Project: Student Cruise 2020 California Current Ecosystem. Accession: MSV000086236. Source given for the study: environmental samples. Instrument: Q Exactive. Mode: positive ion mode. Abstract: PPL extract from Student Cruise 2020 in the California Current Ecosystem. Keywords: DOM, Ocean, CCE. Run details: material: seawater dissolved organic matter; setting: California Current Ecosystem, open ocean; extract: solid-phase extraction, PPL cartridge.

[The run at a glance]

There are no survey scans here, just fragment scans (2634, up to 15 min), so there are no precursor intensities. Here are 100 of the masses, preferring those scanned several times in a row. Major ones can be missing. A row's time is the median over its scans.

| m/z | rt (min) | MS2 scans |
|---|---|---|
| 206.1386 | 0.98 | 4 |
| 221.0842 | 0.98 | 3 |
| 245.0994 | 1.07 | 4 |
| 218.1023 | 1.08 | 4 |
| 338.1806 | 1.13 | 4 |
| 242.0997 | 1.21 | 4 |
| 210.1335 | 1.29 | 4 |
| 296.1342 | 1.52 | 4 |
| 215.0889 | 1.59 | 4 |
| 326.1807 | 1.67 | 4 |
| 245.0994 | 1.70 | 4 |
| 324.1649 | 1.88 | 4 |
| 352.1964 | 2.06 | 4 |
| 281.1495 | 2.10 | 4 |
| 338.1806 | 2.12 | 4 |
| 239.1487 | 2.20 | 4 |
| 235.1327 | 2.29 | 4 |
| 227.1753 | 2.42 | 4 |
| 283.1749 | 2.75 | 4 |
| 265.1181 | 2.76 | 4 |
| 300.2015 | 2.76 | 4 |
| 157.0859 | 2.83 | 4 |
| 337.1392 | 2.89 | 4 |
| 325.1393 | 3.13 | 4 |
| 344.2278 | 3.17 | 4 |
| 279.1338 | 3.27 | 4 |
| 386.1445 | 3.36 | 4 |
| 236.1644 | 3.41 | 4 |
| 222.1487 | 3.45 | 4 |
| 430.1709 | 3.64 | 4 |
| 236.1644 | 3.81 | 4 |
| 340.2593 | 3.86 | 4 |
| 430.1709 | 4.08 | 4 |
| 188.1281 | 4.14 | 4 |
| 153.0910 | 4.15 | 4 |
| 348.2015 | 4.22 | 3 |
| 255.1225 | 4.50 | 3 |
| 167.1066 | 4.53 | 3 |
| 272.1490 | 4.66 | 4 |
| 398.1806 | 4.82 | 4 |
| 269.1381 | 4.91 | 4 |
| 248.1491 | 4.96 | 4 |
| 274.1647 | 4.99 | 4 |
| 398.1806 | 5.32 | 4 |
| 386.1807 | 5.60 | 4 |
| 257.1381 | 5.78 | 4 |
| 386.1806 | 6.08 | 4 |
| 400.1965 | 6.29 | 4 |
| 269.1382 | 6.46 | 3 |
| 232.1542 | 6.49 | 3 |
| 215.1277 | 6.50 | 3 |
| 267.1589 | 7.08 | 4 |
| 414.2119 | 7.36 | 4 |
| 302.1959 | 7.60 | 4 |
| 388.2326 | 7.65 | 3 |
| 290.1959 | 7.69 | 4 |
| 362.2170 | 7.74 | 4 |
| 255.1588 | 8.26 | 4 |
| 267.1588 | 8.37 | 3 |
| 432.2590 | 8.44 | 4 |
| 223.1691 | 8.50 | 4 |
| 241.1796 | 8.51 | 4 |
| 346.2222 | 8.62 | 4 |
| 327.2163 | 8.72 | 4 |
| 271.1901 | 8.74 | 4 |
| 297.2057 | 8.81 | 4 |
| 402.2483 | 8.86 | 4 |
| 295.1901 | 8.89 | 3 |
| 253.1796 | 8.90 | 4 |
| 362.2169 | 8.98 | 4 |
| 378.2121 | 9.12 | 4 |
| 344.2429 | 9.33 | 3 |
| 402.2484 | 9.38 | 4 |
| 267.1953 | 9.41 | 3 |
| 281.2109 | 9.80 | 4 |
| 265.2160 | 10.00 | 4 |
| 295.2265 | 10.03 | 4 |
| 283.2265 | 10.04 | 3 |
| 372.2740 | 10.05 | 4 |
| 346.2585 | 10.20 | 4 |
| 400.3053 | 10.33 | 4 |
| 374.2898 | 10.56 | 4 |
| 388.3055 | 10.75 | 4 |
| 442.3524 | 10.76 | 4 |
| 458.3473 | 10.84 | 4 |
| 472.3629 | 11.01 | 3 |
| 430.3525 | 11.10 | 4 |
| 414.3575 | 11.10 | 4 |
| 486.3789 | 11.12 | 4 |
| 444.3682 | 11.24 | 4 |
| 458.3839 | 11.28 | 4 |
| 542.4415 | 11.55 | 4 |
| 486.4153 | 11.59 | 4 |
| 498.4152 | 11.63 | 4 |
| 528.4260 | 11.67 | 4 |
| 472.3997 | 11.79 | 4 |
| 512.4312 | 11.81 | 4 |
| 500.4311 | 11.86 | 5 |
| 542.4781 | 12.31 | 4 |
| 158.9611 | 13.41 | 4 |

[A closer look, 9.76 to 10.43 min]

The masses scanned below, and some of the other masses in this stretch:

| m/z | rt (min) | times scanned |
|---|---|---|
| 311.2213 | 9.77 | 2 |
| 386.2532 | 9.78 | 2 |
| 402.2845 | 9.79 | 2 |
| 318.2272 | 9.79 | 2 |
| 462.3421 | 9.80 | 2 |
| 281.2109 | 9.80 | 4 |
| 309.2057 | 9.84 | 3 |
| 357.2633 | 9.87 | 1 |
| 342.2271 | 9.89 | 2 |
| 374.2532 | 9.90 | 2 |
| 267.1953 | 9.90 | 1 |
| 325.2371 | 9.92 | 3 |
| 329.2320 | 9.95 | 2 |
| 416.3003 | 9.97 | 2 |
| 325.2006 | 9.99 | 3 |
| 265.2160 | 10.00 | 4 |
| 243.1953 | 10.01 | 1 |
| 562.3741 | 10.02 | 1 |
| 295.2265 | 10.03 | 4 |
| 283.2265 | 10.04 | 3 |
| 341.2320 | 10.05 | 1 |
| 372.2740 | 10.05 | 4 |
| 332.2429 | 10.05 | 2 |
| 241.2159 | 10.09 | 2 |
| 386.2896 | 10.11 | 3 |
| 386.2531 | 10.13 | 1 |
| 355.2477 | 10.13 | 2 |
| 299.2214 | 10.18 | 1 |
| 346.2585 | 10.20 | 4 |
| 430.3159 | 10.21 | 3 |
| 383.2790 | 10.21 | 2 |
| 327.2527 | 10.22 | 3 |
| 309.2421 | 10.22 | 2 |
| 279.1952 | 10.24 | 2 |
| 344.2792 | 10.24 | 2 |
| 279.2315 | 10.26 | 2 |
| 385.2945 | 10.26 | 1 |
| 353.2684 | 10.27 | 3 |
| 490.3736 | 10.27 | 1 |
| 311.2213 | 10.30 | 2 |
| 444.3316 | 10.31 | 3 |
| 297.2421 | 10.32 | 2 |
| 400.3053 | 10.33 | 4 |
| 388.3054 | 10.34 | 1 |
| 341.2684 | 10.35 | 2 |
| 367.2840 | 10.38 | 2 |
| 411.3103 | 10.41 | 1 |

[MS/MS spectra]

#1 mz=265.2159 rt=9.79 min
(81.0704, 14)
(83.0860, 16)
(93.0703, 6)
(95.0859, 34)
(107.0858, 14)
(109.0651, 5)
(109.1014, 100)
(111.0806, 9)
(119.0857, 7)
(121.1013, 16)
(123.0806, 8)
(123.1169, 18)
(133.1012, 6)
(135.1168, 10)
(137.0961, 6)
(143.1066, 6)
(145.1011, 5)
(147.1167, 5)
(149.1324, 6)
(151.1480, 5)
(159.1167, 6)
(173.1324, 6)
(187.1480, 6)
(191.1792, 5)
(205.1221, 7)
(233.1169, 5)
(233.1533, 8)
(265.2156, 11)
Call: Composition C17H29O2+; not identified further. Estimated probability 0.99.
Fragment ions: 81.0704 C6H9+ | 83.0860 C6H11+ | 93.0703 C7H9+ | 95.0859 C7H11+ | 107.0858 C8H11+ | 109.0651 C7H9O+ | 109.1014 C8H13+ | 111.0806 C7H11O+ | 119.0857 C9H11+ | 123.1169 C9H15+ | 135.1168 C10H15+ | 143.1066 C8H15O2+ | 145.1011 C11H13+ | 147.1167 C11H15+ | 149.1324 C11H17+ | 151.1480 C11H19+ | 187.1480 C14H19+ | 191.1792 C14H23+ | 265.2156 C17H29O2+ precursor

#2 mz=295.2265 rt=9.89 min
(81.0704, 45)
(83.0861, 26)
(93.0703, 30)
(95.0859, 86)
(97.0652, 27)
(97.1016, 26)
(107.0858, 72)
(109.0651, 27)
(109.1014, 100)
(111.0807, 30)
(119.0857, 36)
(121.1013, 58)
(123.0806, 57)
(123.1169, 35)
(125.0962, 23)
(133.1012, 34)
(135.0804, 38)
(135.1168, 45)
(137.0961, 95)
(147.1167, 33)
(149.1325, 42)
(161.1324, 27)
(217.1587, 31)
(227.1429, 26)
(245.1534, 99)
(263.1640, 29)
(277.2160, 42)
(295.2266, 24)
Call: Likely formula C18H30O3 ([M+H]+, ion C18H31O3+). Estimated probability 0.71.
Fragment ions: 81.0704 C6H9+ | 83.0861 C6H11+ | 93.0703 C7H9+ | 95.0859 C7H11+ | 97.0652 C6H9O+ | 97.1016 C7H13+ | 107.0858 C8H11+ | 109.0651 C7H9O+ | 109.1014 C8H13+ | 111.0807 C7H11O+ | 119.0857 C9H11+ | 123.1169 C9H15+ | 125.0962 C8H13O+ | 135.0804 C9H11O+ | 135.1168 C10H15+ | 147.1167 C11H15+ | 149.1325 C11H17+ | 161.1324 C12H17+ | 217.1587 C15H21O+ | 277.2160 C18H29O2+ | 295.2266 C18H31O3+ precursor

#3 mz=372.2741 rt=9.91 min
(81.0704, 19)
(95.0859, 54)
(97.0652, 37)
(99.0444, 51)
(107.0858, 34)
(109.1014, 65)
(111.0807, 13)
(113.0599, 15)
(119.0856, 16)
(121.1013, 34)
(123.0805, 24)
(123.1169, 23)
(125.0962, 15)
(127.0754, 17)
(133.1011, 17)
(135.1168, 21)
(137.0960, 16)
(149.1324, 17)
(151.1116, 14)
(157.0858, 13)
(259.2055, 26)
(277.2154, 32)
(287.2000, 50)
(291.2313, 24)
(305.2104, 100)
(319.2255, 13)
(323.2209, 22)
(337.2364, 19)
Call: Likely formula C20H34O5 ([M+NH4]+, ion C20H38NO5+). Estimated probability 0.96.
Fragment ions: 81.0704 C6H9+ | 95.0859 C7H11+ | 97.0652 C6H9O+ | 99.0444 C5H7O2+ | 107.0858 C8H11+ | 109.1014 C8H13+ | 111.0807 C7H11O+ | 113.0599 C6H9O2+ | 119.0856 C9H11+ | 123.1169 C9H15+ | 125.0962 C8H13O+ | 127.0754 C7H11O2+ | 135.1168 C10H15+ | 149.1324 C11H17+ | 151.1116 C10H15O+ | 157.0858 C8H13O3+ | 259.2055 C18H27O+ | 287.2000 C19H27O2+ | 291.2313 C19H31O2+ | 305.2104 C19H29O3+

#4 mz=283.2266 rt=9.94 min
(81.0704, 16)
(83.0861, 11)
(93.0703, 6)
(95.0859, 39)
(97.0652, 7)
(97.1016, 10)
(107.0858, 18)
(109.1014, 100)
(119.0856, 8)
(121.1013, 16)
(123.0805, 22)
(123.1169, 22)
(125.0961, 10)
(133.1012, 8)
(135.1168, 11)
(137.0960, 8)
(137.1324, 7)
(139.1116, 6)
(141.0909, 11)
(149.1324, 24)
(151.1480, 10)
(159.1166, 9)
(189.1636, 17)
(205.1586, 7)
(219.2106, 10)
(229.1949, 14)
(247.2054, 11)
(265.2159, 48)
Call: Composition C17H31O3+; not identified further. Estimated probability 0.99.
Fragment ions: 81.0704 C6H9+ | 83.0861 C6H11+ | 93.0703 C7H9+ | 95.0859 C7H11+ | 97.0652 C6H9O+ | 97.1016 C7H13+ | 107.0858 C8H11+ | 109.1014 C8H13+ | 119.0856 C9H11+ | 123.1169 C9H15+ | 125.0961 C8H13O+ | 135.1168 C10H15+ | 137.1324 C10H17+ | 139.1116 C9H15O+ | 141.0909 C8H13O2+ | 149.1324 C11H17+ | 151.1480 C11H19+ | 189.1636 C14H21+ | 205.1586 C14H21O+ | 219.2106 C16H27+ | 229.1949 C17H25+ | 247.2054 C17H27O+ | 265.2159 C17H29O2+

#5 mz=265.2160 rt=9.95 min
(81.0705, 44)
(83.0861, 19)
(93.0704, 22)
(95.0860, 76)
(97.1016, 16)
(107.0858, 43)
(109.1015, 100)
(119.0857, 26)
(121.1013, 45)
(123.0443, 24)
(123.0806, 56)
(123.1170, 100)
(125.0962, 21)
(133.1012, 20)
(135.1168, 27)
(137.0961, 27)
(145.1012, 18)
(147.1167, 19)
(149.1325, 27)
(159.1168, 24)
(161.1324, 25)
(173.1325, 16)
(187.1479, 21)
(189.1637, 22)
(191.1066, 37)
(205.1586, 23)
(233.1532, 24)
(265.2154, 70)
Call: Composition C17H29O2+; not identified further. Estimated probability 0.99.
Fragment ions: 81.0705 C6H9+ | 83.0861 C6H11+ | 93.0704 C7H9+ | 95.0860 C7H11+ | 97.1016 C7H13+ | 107.0858 C8H11+ | 109.1015 C8H13+ | 119.0857 C9H11+ | 123.0443 C7H7O2+ | 123.1170 C9H15+ | 125.0962 C8H13O+ | 135.1168 C10H15+ | 145.1012 C11H13+ | 147.1167 C11H15+ | 149.1325 C11H17+ | 161.1324 C12H17+ | 187.1479 C14H19+ | 189.1637 C14H21+ | 205.1586 C14H21O+ | 265.2154 C17H29O2+ precursor

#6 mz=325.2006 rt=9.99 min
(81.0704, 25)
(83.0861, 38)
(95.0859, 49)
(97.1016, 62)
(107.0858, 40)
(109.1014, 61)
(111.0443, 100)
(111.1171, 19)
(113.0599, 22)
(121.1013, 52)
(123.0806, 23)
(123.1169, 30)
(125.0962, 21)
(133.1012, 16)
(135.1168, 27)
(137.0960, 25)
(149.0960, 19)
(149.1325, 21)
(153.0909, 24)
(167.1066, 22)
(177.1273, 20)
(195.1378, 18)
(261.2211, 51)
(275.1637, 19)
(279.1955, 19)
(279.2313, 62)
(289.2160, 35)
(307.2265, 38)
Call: Likely formula C18H28O5 ([M+H]+, ion C18H29O5+). Estimated probability 0.74.
Fragment ions: 81.0704 C6H9+ | 83.0861 C6H11+ | 95.0859 C7H11+ | 97.1016 C7H13+ | 107.0858 C8H11+ | 109.1014 C8H13+ | 111.0443 C6H7O2+ | 111.1171 C8H15+ | 113.0599 C6H9O2+ | 123.1169 C9H15+ | 125.0962 C8H13O+ | 135.1168 C10H15+ | 149.0960 C10H13O+ | 149.1325 C11H17+ | 153.0909 C9H13O2+ | 167.1066 C10H15O2+ | 177.1273 C12H17O+ | 195.1378 C12H19O2+ | 275.1637 C17H23O3+ | 279.1955 C17H27O3+

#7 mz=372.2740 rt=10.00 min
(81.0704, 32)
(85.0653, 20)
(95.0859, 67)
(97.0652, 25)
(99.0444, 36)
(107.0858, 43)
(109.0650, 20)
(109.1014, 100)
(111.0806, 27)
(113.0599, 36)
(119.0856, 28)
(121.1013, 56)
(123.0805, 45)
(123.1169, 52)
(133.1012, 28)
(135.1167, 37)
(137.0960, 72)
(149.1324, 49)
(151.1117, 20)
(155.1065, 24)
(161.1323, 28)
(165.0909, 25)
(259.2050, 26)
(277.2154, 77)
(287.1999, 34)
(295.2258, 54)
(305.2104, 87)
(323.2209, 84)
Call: Likely formula C20H34O5 ([M+NH4]+, ion C20H38NO5+). Estimated probability 0.96.
Fragment ions: 81.0704 C6H9+ | 85.0653 C5H9O+ | 95.0859 C7H11+ | 97.0652 C6H9O+ | 99.0444 C5H7O2+ | 107.0858 C8H11+ | 109.0650 C7H9O+ | 109.1014 C8H13+ | 111.0806 C7H11O+ | 113.0599 C6H9O2+ | 119.0856 C9H11+ | 123.1169 C9H15+ | 135.1167 C10H15+ | 149.1324 C11H17+ | 151.1117 C10H15O+ | 155.1065 C9H15O2+ | 161.1323 C12H17+ | 165.0909 C10H13O2+ | 259.2050 C18H27O+ | 287.1999 C19H27O2+

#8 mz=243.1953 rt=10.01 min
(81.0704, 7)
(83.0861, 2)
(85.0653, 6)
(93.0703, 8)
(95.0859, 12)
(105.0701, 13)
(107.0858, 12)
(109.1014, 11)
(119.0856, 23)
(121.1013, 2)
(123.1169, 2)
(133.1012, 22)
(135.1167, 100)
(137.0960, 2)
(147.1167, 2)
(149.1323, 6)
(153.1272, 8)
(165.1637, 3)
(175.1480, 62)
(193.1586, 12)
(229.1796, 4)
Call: Likely formula C14H26O3 ([M+H]+, ion C14H27O3+). Estimated probability 0.88.
Fragment ions: 81.0704 C6H9+ | 85.0653 C5H9O+ | 93.0703 C7H9+ | 95.0859 C7H11+ | 105.0701 C8H9+ | 107.0858 C8H11+ | 109.1014 C8H13+ | 119.0856 C9H11+ | 149.1323 C11H17+ | 153.1272 C10H17O+ | 175.1480 C13H19+ | 193.1586 C13H21O+ | 229.1796 C13H25O3+

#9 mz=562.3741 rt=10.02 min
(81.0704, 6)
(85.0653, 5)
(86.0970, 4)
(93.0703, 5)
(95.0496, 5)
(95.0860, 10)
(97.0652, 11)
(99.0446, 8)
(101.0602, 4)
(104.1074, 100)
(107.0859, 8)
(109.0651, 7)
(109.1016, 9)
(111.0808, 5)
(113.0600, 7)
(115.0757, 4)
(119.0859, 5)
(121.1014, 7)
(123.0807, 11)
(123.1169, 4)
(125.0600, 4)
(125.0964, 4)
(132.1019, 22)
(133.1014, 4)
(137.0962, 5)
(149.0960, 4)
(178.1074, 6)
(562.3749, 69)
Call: Composition C32H52NO7+; not identified further. A better scan would help confirm this. Estimated probability 0.98.
Fragment ions: 81.0704 C6H9+ | 85.0653 C5H9O+ | 86.0970 C5H12N+ | 93.0703 C7H9+ | 95.0496 C6H7O+ | 95.0860 C7H11+ | 97.0652 C6H9O+ | 99.0446 C5H7O2+ | 101.0602 C5H9O2+ | 104.1074 C5H14NO+ | 107.0859 C8H11+ | 109.0651 C7H9O+ | 109.1016 C8H13+ | 111.0808 C7H11O+ | 113.0600 C6H9O2+ | 115.0757 C6H11O2+ | 119.0859 C9H11+ | 123.1169 C9H15+ | 132.1019 C6H14NO2+ | 178.1074 C7H16NO4+ | 562.3749 C32H52NO7+ precursor

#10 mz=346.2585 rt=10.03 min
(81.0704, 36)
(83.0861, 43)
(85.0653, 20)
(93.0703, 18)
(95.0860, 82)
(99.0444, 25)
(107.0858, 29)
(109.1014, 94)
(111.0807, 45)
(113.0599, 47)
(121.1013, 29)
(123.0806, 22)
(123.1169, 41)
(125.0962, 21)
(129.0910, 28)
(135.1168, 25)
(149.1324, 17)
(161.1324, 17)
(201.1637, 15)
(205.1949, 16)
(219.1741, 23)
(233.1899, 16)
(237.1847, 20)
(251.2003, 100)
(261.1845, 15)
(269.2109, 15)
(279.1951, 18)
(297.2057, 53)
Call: Likely formula C18H32O5 ([M+NH4]+, ion C18H36NO5+). Estimated probability 0.85.
Fragment ions: 81.0704 C6H9+ | 83.0861 C6H11+ | 85.0653 C5H9O+ | 93.0703 C7H9+ | 95.0860 C7H11+ | 99.0444 C5H7O2+ | 107.0858 C8H11+ | 109.1014 C8H13+ | 111.0807 C7H11O+ | 113.0599 C6H9O2+ | 123.1169 C9H15+ | 125.0962 C8H13O+ | 129.0910 C7H13O2+ | 135.1168 C10H15+ | 149.1324 C11H17+ | 161.1324 C12H17+ | 201.1637 C15H21+ | 205.1949 C15H25+ | 219.1741 C15H23O+ | 233.1899 C16H25O+ | 237.1847 C15H25O2+ | 251.2003 C16H27O2+ | 261.1845 C17H25O2+ | 269.2109 C16H29O3+ | 279.1951 C17H27O3+ | 297.2057 C17H29O4+

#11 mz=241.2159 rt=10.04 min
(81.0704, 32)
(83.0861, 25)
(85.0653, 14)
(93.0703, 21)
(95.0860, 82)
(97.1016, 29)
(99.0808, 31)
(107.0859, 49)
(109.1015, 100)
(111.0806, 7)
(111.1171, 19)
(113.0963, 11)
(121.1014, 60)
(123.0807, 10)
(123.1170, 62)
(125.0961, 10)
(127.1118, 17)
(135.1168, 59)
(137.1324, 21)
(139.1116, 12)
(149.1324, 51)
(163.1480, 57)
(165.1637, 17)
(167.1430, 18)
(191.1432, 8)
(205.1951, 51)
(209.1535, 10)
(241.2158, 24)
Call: Likely formula C15H28O2 ([M+H]+, ion C15H29O2+). Estimated probability 0.87.
Fragment ions: 81.0704 C6H9+ | 83.0861 C6H11+ | 85.0653 C5H9O+ | 93.0703 C7H9+ | 95.0860 C7H11+ | 97.1016 C7H13+ | 99.0808 C6H11O+ | 107.0859 C8H11+ | 109.1015 C8H13+ | 111.0806 C7H11O+ | 111.1171 C8H15+ | 113.0963 C7H13O+ | 123.1170 C9H15+ | 125.0961 C8H13O+ | 127.1118 C8H15O+ | 137.1324 C10H17+ | 139.1116 C9H15O+ | 163.1480 C12H19+ | 165.1637 C12H21+ | 167.1430 C11H19O+ | 205.1951 C15H25+ | 241.2158 C15H29O2+ precursor

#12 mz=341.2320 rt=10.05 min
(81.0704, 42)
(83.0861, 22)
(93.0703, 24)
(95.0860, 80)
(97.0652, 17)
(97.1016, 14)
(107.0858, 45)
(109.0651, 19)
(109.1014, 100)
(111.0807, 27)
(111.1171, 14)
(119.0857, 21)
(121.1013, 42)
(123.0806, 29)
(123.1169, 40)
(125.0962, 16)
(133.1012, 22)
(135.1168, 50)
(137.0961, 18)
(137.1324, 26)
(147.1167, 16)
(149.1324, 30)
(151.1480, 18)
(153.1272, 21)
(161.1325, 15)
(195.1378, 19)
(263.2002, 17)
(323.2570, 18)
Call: Ion formula probably C19H33O5+. A better scan would help confirm this. Estimated probability 0.89.
Fragment ions: 81.0704 C6H9+ | 83.0861 C6H11+ | 93.0703 C7H9+ | 95.0860 C7H11+ | 97.0652 C6H9O+ | 97.1016 C7H13+ | 107.0858 C8H11+ | 109.0651 C7H9O+ | 109.1014 C8H13+ | 111.0807 C7H11O+ | 111.1171 C8H15+ | 119.0857 C9H11+ | 123.1169 C9H15+ | 125.0962 C8H13O+ | 135.1168 C10H15+ | 137.1324 C10H17+ | 147.1167 C11H15+ | 149.1324 C11H17+ | 151.1480 C11H19+ | 153.1272 C10H17O+ | 161.1325 C12H17+ | 195.1378 C12H19O2+ | 263.2002 C17H27O2+

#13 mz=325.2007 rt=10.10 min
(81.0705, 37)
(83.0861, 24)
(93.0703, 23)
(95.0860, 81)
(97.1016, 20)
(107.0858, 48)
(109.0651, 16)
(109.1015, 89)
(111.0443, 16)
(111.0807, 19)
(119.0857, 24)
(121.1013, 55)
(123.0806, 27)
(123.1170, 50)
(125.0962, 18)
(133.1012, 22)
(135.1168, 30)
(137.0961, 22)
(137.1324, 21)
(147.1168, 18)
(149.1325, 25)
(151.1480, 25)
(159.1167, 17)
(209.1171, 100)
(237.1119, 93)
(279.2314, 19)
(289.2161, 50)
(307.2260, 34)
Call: Likely formula C18H28O5 ([M+H]+, ion C18H29O5+). Estimated probability 0.79.
Fragment ions: 81.0705 C6H9+ | 83.0861 C6H11+ | 93.0703 C7H9+ | 95.0860 C7H11+ | 97.1016 C7H13+ | 107.0858 C8H11+ | 109.0651 C7H9O+ | 109.1015 C8H13+ | 111.0443 C6H7O2+ | 111.0807 C7H11O+ | 119.0857 C9H11+ | 123.1170 C9H15+ | 125.0962 C8H13O+ | 135.1168 C10H15+ | 137.1324 C10H17+ | 147.1168 C11H15+ | 149.1325 C11H17+ | 151.1480 C11H19+ | 159.1167 C12H15+ | 209.1171 C12H17O3+ | 237.1119 C13H17O4+

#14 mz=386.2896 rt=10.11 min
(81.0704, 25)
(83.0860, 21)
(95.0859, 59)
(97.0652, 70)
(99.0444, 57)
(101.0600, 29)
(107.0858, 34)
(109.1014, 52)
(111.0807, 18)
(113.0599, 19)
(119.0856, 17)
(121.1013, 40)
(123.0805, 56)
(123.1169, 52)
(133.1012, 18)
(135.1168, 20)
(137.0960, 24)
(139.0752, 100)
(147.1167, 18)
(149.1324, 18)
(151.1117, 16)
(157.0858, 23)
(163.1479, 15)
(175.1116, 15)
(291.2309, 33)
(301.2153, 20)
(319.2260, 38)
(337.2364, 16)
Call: Likely formula C21H36O5 ([M+NH4]+, ion C21H40NO5+). Estimated probability 0.72.
Fragment ions: 81.0704 C6H9+ | 83.0860 C6H11+ | 95.0859 C7H11+ | 97.0652 C6H9O+ | 99.0444 C5H7O2+ | 101.0600 C5H9O2+ | 107.0858 C8H11+ | 109.1014 C8H13+ | 111.0807 C7H11O+ | 113.0599 C6H9O2+ | 119.0856 C9H11+ | 123.1169 C9H15+ | 135.1168 C10H15+ | 139.0752 C8H11O2+ | 147.1167 C11H15+ | 149.1324 C11H17+ | 151.1117 C10H15O+ | 157.0858 C8H13O3+ | 163.1479 C12H19+ | 175.1116 C12H15O+

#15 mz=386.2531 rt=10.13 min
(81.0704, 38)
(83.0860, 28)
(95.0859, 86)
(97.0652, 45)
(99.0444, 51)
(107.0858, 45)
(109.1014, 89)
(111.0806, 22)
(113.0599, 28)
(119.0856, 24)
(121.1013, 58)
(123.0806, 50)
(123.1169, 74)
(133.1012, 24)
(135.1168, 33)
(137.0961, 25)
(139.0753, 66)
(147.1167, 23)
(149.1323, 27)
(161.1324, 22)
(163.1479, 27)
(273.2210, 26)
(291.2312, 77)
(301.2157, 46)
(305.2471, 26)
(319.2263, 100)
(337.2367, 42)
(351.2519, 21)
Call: Ion formula probably C20H36NO6+. Estimated probability 0.82.
Fragment ions: 81.0704 C6H9+ | 83.0860 C6H11+ | 95.0859 C7H11+ | 97.0652 C6H9O+ | 99.0444 C5H7O2+ | 107.0858 C8H11+ | 109.1014 C8H13+ | 111.0806 C7H11O+ | 113.0599 C6H9O2+ | 119.0856 C9H11+ | 123.1169 C9H15+ | 135.1168 C10H15+ | 139.0753 C8H11O2+ | 147.1167 C11H15+ | 149.1323 C11H17+ | 161.1324 C12H17+ | 163.1479 C12H19+ | 273.2210 C19H29O+ | 291.2312 C19H31O2+

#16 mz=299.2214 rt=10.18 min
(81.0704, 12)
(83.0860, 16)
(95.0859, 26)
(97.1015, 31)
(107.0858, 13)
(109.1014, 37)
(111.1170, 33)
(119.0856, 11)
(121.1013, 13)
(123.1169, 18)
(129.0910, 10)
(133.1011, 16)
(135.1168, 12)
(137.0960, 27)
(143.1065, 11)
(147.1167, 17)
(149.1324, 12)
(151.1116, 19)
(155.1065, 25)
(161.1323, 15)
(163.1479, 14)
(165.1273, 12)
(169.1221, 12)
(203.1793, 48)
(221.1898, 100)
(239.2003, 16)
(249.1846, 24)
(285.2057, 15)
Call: Tentatively the lipid FA 16:2;O2 methyl ester (C17H30O4, [M+H]+). Estimated probability 0.53.
Fragment ions: 81.0704 C6H9+ | 83.0860 C6H11+ | 95.0859 C7H11+ | 97.1015 C7H13+ | 107.0858 C8H11+ | 109.1014 C8H13+ | 111.1170 C8H15+ | 119.0856 C9H11+ | 123.1169 C9H15+ | 129.0910 C7H13O2+ | 135.1168 C10H15+ | 143.1065 C8H15O2+ | 147.1167 C11H15+ | 149.1324 C11H17+ | 151.1116 C10H15O+ | 155.1065 C9H15O2+ | 161.1323 C12H17+ | 163.1479 C12H19+ | 165.1273 C11H17O+ | 169.1221 C10H17O2+ | 203.1793 C15H23+ | 221.1898 C15H25O+ | 239.2003 C15H27O2+ | 249.1846 C16H25O2+ | 285.2057 C16H29O4+

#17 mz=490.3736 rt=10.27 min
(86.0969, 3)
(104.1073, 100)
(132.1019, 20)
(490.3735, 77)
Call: Likely LDGCC 16:0, CCCCCCCCCCCCCCCC(=O)OCC(O)COC(OCC[N+](C)(C)C)C(=O)[O-] or a close isomer (C26H51NO7, [M+H]+). Estimated probability 0.84.
Fragment ions: 104.1073 C5H14NO+ | 132.1019 C6H14NO2+ | 490.3735 C26H52NO7+ precursor

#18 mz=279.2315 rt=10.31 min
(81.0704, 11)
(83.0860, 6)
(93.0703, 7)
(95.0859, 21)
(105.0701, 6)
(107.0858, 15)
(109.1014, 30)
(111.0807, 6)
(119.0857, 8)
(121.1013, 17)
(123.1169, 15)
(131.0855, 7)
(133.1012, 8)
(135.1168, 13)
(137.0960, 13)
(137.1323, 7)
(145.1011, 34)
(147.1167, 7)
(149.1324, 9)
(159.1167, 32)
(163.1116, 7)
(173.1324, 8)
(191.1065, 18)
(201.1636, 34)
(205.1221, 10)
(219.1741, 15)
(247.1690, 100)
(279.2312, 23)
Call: Composition C18H31O2+; not identified further. Estimated probability 1.00.
Fragment ions: 81.0704 C6H9+ | 83.0860 C6H11+ | 93.0703 C7H9+ | 95.0859 C7H11+ | 105.0701 C8H9+ | 107.0858 C8H11+ | 109.1014 C8H13+ | 111.0807 C7H11O+ | 119.0857 C9H11+ | 123.1169 C9H15+ | 131.0855 C10H11+ | 135.1168 C10H15+ | 137.1323 C10H17+ | 145.1011 C11H13+ | 147.1167 C11H15+ | 149.1324 C11H17+ | 163.1116 C11H15O+ | 201.1636 C15H21+ | 219.1741 C15H23O+ | 279.2312 C18H31O2+ precursor

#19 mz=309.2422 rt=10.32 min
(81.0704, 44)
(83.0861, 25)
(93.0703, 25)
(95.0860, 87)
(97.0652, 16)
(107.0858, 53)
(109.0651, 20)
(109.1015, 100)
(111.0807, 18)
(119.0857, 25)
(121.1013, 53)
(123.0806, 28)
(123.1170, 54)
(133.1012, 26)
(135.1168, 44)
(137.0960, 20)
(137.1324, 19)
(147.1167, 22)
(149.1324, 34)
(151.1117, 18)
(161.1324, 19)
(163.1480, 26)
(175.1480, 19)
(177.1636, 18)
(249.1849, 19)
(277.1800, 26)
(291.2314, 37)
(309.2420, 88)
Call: Tentatively the lipid MG 16:2 (C19H34O4, [M+H-H2O]+). Estimated probability 0.55.
Fragment ions: 81.0704 C6H9+ | 83.0861 C6H11+ | 93.0703 C7H9+ | 95.0860 C7H11+ | 97.0652 C6H9O+ | 107.0858 C8H11+ | 109.0651 C7H9O+ | 109.1015 C8H13+ | 111.0807 C7H11O+ | 119.0857 C9H11+ | 123.1170 C9H15+ | 135.1168 C10H15+ | 137.1324 C10H17+ | 147.1167 C11H15+ | 149.1324 C11H17+ | 151.1117 C10H15O+ | 161.1324 C12H17+ | 163.1480 C12H19+ | 175.1480 C13H19+ | 177.1636 C13H21+ | 249.1849 C16H25O2+ | 291.2314 C19H31O2+ | 309.2420 C19H33O3+ precursor

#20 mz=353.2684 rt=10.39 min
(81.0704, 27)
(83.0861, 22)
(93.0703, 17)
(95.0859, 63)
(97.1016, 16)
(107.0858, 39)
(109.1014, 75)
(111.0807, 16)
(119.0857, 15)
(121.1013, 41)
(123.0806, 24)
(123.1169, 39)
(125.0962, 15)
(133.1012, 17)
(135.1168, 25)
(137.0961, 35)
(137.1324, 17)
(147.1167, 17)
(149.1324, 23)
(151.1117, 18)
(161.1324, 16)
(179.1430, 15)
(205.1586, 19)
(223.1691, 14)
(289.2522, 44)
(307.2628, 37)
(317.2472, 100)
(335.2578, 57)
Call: Level 3: related to the [M+H-2H2O]+ ion of bempedoic acid, CC(C)(CCCCCC(O)CCCCCC(C)(C)C(=O)O)C(=O)O, with +C2H4O (+44.0262 Da). That gives C21H37O4+. The formula is firmer than the structure.
Fragment ions: 81.0704 C6H9+ | 83.0861 C6H11+ | 93.0703 C7H9+ | 95.0859 C7H11+ | 97.1016 C7H13+ | 107.0858 C8H11+ | 109.1014 C8H13+ | 111.0807 C7H11O+ | 119.0857 C9H11+ | 123.1169 C9H15+ | 125.0962 C8H13O+ | 135.1168 C10H15+ | 137.1324 C10H17+ | 147.1167 C11H15+ | 149.1324 C11H17+ | 151.1117 C10H15O+ | 161.1324 C12H17+ | 179.1430 C12H19O+ | 205.1586 C14H21O+ | 289.2522 C20H33O+ | 307.2628 C20H35O2+ | 317.2472 C21H33O2+ | 335.2578 C21H35O3+

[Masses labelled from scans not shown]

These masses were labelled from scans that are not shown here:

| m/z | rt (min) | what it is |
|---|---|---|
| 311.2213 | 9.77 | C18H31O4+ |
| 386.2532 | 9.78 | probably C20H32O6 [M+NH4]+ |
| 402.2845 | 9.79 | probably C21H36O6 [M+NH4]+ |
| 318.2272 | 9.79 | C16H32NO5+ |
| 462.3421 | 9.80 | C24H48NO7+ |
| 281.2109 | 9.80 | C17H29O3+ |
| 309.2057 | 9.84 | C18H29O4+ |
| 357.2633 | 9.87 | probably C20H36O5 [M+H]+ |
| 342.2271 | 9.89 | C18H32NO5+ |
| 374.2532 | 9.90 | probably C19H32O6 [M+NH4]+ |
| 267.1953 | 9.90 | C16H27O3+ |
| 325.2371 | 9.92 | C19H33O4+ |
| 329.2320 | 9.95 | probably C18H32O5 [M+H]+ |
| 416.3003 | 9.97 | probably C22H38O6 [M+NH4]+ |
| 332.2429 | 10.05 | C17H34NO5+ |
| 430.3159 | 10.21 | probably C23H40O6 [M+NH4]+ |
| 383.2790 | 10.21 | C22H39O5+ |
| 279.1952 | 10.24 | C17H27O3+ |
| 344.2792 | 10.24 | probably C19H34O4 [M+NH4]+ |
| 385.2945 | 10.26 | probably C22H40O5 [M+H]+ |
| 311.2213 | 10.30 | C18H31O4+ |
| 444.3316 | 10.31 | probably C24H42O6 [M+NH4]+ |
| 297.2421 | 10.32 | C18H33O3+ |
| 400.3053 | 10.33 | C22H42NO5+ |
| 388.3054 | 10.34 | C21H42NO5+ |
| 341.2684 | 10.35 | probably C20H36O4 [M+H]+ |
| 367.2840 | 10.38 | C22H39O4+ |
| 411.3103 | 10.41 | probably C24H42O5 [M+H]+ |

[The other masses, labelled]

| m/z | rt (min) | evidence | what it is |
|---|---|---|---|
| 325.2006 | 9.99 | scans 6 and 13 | probably C18H28O5 [M+H]+ |
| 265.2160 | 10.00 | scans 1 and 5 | C17H29O2+ |
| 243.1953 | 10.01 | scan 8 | probably C14H26O3 [M+H]+ |
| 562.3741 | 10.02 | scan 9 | probably C32H52NO7+ |
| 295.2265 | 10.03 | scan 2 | probably C18H30O3 [M+H]+ |
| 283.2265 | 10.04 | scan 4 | C17H31O3+ |
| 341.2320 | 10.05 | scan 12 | tentatively C19H33O5+ |
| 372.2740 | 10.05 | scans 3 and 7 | probably C20H34O5 [M+NH4]+ |
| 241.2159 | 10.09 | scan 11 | probably C15H28O2 [M+H]+ |
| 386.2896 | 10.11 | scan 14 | probably C21H36O5 [M+NH4]+ |
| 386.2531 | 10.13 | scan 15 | tentatively C20H36NO6+ |
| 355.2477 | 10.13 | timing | probably [M+H]+ of the molecule that gives 372.2740 (C20H34O5) |
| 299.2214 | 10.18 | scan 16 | tentatively FA 16:2;O2 methyl ester, C17H30O4 [M+H]+ |
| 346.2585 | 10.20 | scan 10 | probably C18H32O5 [M+NH4]+ |
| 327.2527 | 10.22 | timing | probably [M+H]+ of the molecule that gives 309.2421 (tentatively MG 16:2) |
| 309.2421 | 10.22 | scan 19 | tentatively MG 16:2, C19H34O4 [M+H-H2O]+ |
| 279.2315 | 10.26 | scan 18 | C18H31O2+ |
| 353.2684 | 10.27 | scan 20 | C21H37O4+ |
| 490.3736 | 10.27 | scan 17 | likely LDGCC 16:0 or an isomer, C26H51NO7 [M+H]+ |

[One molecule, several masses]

- At 10.05 min, 2 masses probably come from one molecule, C20H34O5: 372.2740 [M+NH4]+ and 355.2477 [M+H]+.
- At 10.22 min, 2 masses probably come from one molecule, tentatively MG 16:2 (C19H34O4): 309.2421 [M+H-H2O]+ and 327.2527 [M+H]+.